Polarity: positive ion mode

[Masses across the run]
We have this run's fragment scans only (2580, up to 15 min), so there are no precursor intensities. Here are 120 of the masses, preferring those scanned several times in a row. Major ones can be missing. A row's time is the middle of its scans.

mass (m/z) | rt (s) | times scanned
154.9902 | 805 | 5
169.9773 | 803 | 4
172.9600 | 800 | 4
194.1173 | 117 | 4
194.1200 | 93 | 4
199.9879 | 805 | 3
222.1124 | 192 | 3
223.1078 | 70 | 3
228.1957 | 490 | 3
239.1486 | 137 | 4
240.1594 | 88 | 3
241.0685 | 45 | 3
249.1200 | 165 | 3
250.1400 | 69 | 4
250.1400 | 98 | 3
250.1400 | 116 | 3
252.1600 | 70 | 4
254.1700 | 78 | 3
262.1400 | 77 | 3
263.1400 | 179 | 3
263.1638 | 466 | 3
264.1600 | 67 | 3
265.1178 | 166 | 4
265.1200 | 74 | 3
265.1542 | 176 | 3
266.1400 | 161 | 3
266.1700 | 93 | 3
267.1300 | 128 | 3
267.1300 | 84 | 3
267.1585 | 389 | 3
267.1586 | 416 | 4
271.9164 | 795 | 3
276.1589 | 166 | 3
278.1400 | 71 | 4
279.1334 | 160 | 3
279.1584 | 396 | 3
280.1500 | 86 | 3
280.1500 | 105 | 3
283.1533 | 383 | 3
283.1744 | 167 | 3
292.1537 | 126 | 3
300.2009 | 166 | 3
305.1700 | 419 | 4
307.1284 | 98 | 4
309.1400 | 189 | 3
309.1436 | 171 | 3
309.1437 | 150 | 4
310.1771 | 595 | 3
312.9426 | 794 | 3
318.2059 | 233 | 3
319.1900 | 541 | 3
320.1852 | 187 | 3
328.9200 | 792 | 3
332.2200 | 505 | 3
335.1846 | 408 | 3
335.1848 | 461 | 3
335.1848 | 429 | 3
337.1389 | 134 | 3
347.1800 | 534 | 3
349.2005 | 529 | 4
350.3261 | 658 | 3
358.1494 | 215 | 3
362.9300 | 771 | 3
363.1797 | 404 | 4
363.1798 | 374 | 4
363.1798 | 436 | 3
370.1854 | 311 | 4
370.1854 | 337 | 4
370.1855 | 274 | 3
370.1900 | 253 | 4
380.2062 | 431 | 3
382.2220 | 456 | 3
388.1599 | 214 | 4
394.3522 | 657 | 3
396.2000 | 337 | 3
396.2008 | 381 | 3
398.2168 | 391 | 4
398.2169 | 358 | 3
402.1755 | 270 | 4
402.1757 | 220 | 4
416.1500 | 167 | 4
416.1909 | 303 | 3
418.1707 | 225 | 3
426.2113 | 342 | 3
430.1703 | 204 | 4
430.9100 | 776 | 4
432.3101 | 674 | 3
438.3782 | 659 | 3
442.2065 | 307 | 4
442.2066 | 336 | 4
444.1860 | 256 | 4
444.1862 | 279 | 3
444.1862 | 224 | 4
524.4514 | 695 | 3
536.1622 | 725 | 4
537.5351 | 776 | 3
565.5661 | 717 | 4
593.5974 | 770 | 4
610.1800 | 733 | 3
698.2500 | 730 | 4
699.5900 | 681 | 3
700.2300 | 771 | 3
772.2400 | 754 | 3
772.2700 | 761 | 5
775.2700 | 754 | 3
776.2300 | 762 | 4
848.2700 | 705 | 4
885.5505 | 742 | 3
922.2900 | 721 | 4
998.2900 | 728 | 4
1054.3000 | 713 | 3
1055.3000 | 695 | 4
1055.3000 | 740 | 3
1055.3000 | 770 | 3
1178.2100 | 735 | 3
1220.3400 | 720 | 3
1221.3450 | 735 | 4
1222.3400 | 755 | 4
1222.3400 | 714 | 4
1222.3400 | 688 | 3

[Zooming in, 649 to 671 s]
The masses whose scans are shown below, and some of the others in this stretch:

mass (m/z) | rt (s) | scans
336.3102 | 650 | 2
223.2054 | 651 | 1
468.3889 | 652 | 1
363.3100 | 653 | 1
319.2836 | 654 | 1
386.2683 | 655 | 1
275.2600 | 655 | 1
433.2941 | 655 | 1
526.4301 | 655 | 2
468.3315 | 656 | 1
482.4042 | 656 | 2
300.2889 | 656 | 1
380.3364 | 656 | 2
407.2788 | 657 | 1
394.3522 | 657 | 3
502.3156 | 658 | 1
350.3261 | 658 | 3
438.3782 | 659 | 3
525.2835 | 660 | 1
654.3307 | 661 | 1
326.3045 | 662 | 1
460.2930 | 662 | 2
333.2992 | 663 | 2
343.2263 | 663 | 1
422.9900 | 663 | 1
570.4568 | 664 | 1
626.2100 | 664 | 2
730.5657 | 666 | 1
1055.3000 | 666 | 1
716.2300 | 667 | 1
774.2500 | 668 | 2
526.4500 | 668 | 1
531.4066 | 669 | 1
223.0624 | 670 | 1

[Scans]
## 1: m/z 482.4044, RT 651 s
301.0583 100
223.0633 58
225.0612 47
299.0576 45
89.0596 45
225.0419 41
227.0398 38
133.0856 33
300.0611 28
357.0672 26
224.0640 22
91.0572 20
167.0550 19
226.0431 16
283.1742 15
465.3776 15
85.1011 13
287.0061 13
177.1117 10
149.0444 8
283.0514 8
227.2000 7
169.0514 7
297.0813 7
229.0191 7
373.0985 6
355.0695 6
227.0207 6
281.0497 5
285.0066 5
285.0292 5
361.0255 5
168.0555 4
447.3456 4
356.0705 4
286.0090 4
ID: C25H56NO7+; most likely C25H52O7 as [M+NH4]+. No structure assigned.

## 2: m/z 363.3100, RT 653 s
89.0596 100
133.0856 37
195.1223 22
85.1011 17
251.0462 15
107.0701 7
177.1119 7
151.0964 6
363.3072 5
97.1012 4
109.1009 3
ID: Ion formula C20H43O5+; adduct and structure open. Estimated probability 1.00. Likely class: Organooxygen compounds.
Peak assignments:
  85.1011: C6H13+
  107.0701: C4H11O3+
  151.0964: C6H15O4+
  195.1223: C8H19O5+
  363.3072: C20H43O5+ (precursor)

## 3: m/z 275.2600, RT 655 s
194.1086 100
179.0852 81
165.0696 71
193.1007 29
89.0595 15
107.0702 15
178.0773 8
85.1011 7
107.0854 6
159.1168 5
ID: Fragments with one fitting formula: 107.0702 C4H11O3+, 85.1011 C6H13+.

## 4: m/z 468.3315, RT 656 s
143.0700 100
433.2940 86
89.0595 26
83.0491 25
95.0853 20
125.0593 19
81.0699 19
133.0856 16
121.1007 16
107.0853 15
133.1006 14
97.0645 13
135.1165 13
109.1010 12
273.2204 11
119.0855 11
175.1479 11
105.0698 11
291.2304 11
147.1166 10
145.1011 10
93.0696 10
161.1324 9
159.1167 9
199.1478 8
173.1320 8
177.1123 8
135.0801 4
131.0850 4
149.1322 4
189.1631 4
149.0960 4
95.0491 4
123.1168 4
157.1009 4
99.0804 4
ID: C26H46NO6+; most likely C26H42O6 as [M+NH4]+. No structure assigned. Estimated probability 0.99.
Peak assignments:
  81.0699: C6H9+
  83.0491: C5H7O+
  93.0696: C7H9+
  95.0853: C7H11+
  97.0645: C6H9O+
  105.0698: C8H9+
  107.0853: C8H11+
  109.1010: C8H13+
  119.0855: C9H11+
  121.1007: C9H13+
  125.0593: C7H9O2+
  131.0850: C10H11+
  133.1006: C10H13+
  135.0801: C9H11O+
  135.1165: C10H15+
  143.0700: C7H11O3+
  145.1011: C11H13+
  147.1166: C11H15+
  149.1322: C11H17+
  159.1167: C12H15+
  161.1324: C12H17+
  173.1320: C13H17+
  175.1479: C13H19+
  189.1631: C14H21+
  199.1478: C15H19+
  273.2204: C19H29O+
  291.2304: C19H31O2+
  433.2940: C26H41O5+

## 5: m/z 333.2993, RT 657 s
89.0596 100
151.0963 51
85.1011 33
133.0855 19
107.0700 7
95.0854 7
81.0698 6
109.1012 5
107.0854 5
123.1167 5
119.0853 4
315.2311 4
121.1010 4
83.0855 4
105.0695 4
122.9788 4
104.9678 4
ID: C19H41O4+; most likely C19H40O4 as [M+H]+. No structure assigned. Estimated probability 0.97. Likely class: Organooxygen compounds.
Peak assignments:
  81.0698: C6H9+
  85.1011: C6H13+
  95.0854: C7H11+
  107.0700: C4H11O3+
  107.0854: C8H11+
  109.1012: C8H13+
  119.0853: C9H11+
  123.1167: C9H15+
  151.0963: C6H15O4+
Possible structures for C19H40O4 [M+H]+ (probability):
  2-[2-(2-tridecoxyethoxy)ethoxy]ethanol, CCCCCCCCCCCCCOCCOCCOCCO 0.51
  other 0.49

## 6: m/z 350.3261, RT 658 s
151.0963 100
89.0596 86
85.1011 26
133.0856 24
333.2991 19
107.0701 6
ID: Comes out with scan 5, and together they fit one molecule, C19H40O4, as [M+H]+ there and [M+NH4]+ here. [M+NH4]+ of C19H40O4; a weak lead is 2-[2-(2-tridecoxyethoxy)ethoxy]ethanol, CCCCCCCCCCCCCOCCOCCOCCO or something close to it. Estimated probability 0.57. Likely class: Organooxygen compounds.
Peak assignments:
  85.1011: C6H13+
  107.0701: C4H11O3+
  151.0963: C6H15O4+
  333.2991: C19H41O4+

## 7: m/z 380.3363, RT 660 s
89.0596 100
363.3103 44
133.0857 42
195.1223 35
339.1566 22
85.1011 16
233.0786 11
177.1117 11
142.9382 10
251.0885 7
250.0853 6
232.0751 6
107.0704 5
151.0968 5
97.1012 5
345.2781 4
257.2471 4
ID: Likely 3,6,9,12-Tetraoxatetracosan-1-ol, CCCCCCCCCCCCOCCOCCOCCOCCO or a close isomer (C20H42O5, [M+NH4]+). Estimated probability 0.81. Likely class: Organooxygen compounds.
Peak assignments:
  85.1011: C6H13+
  97.1012: C7H13+
  107.0704: C4H11O3+
  151.0968: C6H15O4+
  195.1223: C8H19O5+
  363.3103: C20H43O5+

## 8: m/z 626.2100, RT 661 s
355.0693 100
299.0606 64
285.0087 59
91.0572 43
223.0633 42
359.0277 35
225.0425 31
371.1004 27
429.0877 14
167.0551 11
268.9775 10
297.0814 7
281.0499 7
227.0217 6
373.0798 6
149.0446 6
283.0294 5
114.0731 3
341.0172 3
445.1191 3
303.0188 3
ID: Reads as siloxane background ion. Estimated probability 0.95.

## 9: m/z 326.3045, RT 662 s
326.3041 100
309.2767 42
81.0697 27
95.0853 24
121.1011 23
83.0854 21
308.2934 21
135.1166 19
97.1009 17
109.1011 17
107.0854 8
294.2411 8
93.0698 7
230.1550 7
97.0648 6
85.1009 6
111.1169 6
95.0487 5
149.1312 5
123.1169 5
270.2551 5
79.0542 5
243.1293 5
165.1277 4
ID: Ion formula C20H40NO2+; adduct and structure open. Estimated probability 1.00. Likely class: Organonitrogen compounds.
Peak assignments:
  79.0542: C6H7+
  81.0697: C6H9+
  83.0854: C6H11+
  85.1009: C6H13+
  93.0698: C7H9+
  95.0487: C6H7O+
  95.0853: C7H11+
  97.0648: C6H9O+
  97.1009: C7H13+
  107.0854: C8H11+
  109.1011: C8H13+
  111.1169: C8H15+
  121.1011: C9H13+
  123.1169: C9H15+
  135.1166: C10H15+
  149.1312: C11H17+
  165.1277: C11H17O+
  308.2934: C20H38NO+
  326.3041: C20H40NO2+ (precursor)

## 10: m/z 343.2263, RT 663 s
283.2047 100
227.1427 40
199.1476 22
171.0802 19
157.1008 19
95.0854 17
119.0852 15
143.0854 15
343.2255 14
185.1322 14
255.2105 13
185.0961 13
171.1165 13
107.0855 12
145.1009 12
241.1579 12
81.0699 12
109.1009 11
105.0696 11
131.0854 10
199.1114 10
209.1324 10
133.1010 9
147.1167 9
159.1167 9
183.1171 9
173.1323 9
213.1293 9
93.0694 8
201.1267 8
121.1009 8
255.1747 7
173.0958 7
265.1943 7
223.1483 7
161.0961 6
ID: Ion formula C22H31O3+; adduct and structure open. Estimated probability 1.00.
Peak assignments:
  81.0699: C6H9+
  93.0694: C7H9+
  95.0854: C7H11+
  105.0696: C8H9+
  107.0855: C8H11+
  109.1009: C8H13+
  119.0852: C9H11+
  121.1009: C9H13+
  131.0854: C10H11+
  133.1010: C10H13+
  143.0854: C11H11+
  145.1009: C11H13+
  147.1167: C11H15+
  157.1008: C12H13+
  159.1167: C12H15+
  161.0961: C11H13O+
  171.0802: C12H11O+
  171.1165: C13H15+
  173.0958: C12H13O+
  173.1323: C13H17+
  183.1171: C14H15+
  185.0961: C13H13O+
  185.1322: C14H17+
  199.1114: C14H15O+
  199.1476: C15H19+
  201.1267: C14H17O+
  209.1324: C16H17+
  223.1483: C17H19+
  227.1427: C16H19O+
  241.1579: C17H21O+
  255.1747: C18H23O+
  255.2105: C19H27+
  265.1943: C20H25+
  283.2047: C20H27O+
  343.2255: C22H31O3+ (precursor)

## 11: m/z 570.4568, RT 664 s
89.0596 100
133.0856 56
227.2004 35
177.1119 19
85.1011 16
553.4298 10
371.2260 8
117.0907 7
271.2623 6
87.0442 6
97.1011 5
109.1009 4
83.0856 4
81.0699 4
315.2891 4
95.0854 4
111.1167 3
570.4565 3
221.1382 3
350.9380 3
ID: C29H64NO9+; most likely C29H60O9 as [M+NH4]+. No structure assigned. Estimated probability 0.96. Likely class: Organooxygen compounds.
Peak assignments:
  81.0699: C6H9+
  83.0856: C6H11+
  85.1011: C6H13+
  87.0442: C4H7O2+
  89.0596: C4H9O2+
  97.1011: C7H13+
  109.1009: C8H13+
  117.0907: C6H13O2+
  133.0856: C6H13O3+
  177.1119: C8H17O4+
  227.2004: C14H27O2+
  271.2623: C17H35O2+
  371.2260: C16H35O9+
  553.4298: C29H61O9+
  570.4565: C29H64NO9+ (precursor)

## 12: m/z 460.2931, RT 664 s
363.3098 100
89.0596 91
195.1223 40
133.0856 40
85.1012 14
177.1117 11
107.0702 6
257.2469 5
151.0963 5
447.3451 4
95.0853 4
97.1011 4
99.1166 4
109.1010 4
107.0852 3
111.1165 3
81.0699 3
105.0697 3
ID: Likely CCCCCCCCCCCCOCCOCCOCCOCCOS(=O)(=O)O or a close isomer (C20H42O8S, [M+NH4]+). Estimated probability 0.75. Likely class: Organic sulfuric acids and derivatives.
Peak assignments:
  85.1012: C6H13+
  89.0596: C4H9O2+
  95.0853: C7H11+
  107.0702: C4H11O3+
  133.0856: C6H13O3+
  151.0963: C6H15O4+
  177.1117: C8H17O4+
  195.1223: C8H19O5+
  257.2469: C16H33O2+
  363.3098: C20H43O5+

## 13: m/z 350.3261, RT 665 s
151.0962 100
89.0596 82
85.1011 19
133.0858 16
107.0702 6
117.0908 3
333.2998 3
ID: Appears at about the same time as scan 5, and the two masses fit one molecule, C19H40O4, as [M+H]+ there and [M+NH4]+ here. [M+NH4]+ of C19H40O4; a weak lead is 2-[2-(2-tridecoxyethoxy)ethoxy]ethanol, CCCCCCCCCCCCCOCCOCCOCCO or something close to it. Estimated probability 0.57. Likely class: Organooxygen compounds.
Peak assignments:
  85.1011: C6H13+
  107.0702: C4H11O3+
  151.0962: C6H15O4+

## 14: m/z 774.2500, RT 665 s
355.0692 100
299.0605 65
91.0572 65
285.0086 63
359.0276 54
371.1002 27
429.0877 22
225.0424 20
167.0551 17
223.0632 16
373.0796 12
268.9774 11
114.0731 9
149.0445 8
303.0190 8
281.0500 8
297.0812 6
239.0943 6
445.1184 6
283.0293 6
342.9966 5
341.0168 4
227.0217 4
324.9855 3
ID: Reads as siloxane background ion. Estimated probability 0.95.

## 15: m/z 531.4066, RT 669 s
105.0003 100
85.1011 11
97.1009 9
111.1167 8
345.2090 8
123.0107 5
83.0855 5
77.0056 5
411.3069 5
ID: C30H59O5S+; most likely C30H58O5S as [M+H]+. No structure assigned. Estimated probability 0.96. Likely class: Carboxylic acids and derivatives.
Peak assignments:
  77.0056: C2H5OS+
  83.0855: C6H11+
  85.1011: C6H13+
  97.1009: C7H13+
  105.0003: C3H5O2S+
  111.1167: C8H15+
  123.0107: C3H7O3S+
  345.2090: C18H33O4S+
Possible structures for C30H58O5S [M+H]+ (probability):
  Didodecyl 3,3'-sulphinylbispropionate, CCCCCCCCCCCCOC(=O)CC[S+]([O-])CCC(=O)OCCCCCCCCCCCC 0.44
  CCCCCCCCCCCCOC(=O)CCSCCC(=O)OCCCCCCC(O)CCCCC 0.04
  CCCCCCCCCCCCOC(=O)CCSCC(O)C(=O)OCCCCCCCCCCCC 0.03
  CCCCCCCCCCCCOC(=O)CCSCCC(=O)OCCCCCCCCCCCCO (in silico) 0.03
  other 0.46

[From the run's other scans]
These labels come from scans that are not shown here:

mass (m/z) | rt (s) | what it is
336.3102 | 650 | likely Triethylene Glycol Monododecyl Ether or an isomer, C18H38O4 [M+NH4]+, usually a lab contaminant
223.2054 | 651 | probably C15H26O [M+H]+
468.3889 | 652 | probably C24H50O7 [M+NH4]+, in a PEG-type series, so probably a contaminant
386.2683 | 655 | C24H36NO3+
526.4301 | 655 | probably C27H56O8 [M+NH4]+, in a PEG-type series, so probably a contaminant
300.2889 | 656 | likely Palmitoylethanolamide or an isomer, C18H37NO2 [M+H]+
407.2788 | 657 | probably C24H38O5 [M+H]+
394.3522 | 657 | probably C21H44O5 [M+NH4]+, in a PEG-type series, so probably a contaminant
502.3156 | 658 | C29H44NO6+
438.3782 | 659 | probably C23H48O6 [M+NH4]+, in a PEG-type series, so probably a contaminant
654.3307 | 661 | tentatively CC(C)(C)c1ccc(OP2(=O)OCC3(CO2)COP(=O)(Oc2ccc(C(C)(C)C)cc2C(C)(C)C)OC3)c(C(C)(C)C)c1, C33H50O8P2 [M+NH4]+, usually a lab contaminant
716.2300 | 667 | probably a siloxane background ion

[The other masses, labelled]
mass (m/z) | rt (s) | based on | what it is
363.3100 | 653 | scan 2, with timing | probably [M+H]+ of the molecule that gives 380.3364 (likely 3,6,9,12-Tetraoxatetracosan-1-ol or an isomer), usually a lab contaminant
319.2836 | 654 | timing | probably [M+H]+ of the molecule that gives 336.3102 (likely Triethylene Glycol Monododecyl Ether or an isomer), usually a lab contaminant
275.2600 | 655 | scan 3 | no label
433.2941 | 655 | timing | probably [M+H-H2O]+ of the molecule that gives 468.3315 (C26H42O6)
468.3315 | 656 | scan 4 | probably C26H42O6 [M+NH4]+
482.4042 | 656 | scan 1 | probably C25H52O7 [M+NH4]+, in a PEG-type series, so probably a contaminant
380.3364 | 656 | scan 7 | likely 3,6,9,12-Tetraoxatetracosan-1-ol or an isomer, C20H42O5 [M+NH4]+, usually a lab contaminant
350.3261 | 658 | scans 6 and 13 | tentatively 2-[2-(2-tridecoxyethoxy)ethoxy]ethanol or an isomer, C19H40O4 [M+NH4]+, usually a lab contaminant
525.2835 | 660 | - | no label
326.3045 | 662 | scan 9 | C20H40NO2+
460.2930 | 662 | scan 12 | likely CCCCCCCCCCCCOCCOCCOCCOCCOS(=O)(=O)O or an isomer, C20H42O8S [M+NH4]+, usually a lab contaminant
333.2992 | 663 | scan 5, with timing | probably [M+H]+ of the molecule that gives 350.3261 (tentatively 2-[2-(2-tridecoxyethoxy)ethoxy]ethanol or an isomer), usually a lab contaminant
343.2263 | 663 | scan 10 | C22H31O3+
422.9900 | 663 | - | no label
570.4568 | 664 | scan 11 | probably C29H60O9 [M+NH4]+, in a PEG-type series, so probably a contaminant
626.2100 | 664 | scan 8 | probably a siloxane background ion
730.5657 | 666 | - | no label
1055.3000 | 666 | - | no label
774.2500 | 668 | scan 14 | probably a siloxane background ion
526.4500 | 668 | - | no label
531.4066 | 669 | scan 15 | probably C30H58O5S [M+H]+
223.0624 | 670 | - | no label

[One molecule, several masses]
- At 650 s, 2 masses probably come from one molecule, likely Triethylene Glycol Monododecyl Ether or an isomer (C18H38O4), usually a lab contaminant: 336.3102 [M+NH4]+ and 319.2836 [M+H]+.
- At 656 s, 2 masses probably come from one molecule, C26H42O6: 468.3315 [M+NH4]+ and 433.2941 [M+H-H2O]+.
- At 656 s, 2 masses probably come from one molecule, likely 3,6,9,12-Tetraoxatetracosan-1-ol or an isomer (C20H42O5), usually a lab contaminant: 380.3364 [M+NH4]+ and 363.3100 [M+H]+.
- At 658 s, 2 masses probably come from one molecule, tentatively 2-[2-(2-tridecoxyethoxy)ethoxy]ethanol or an isomer (C19H40O4), usually a lab contaminant: 350.3261 [M+NH4]+ and 333.2992 [M+H]+.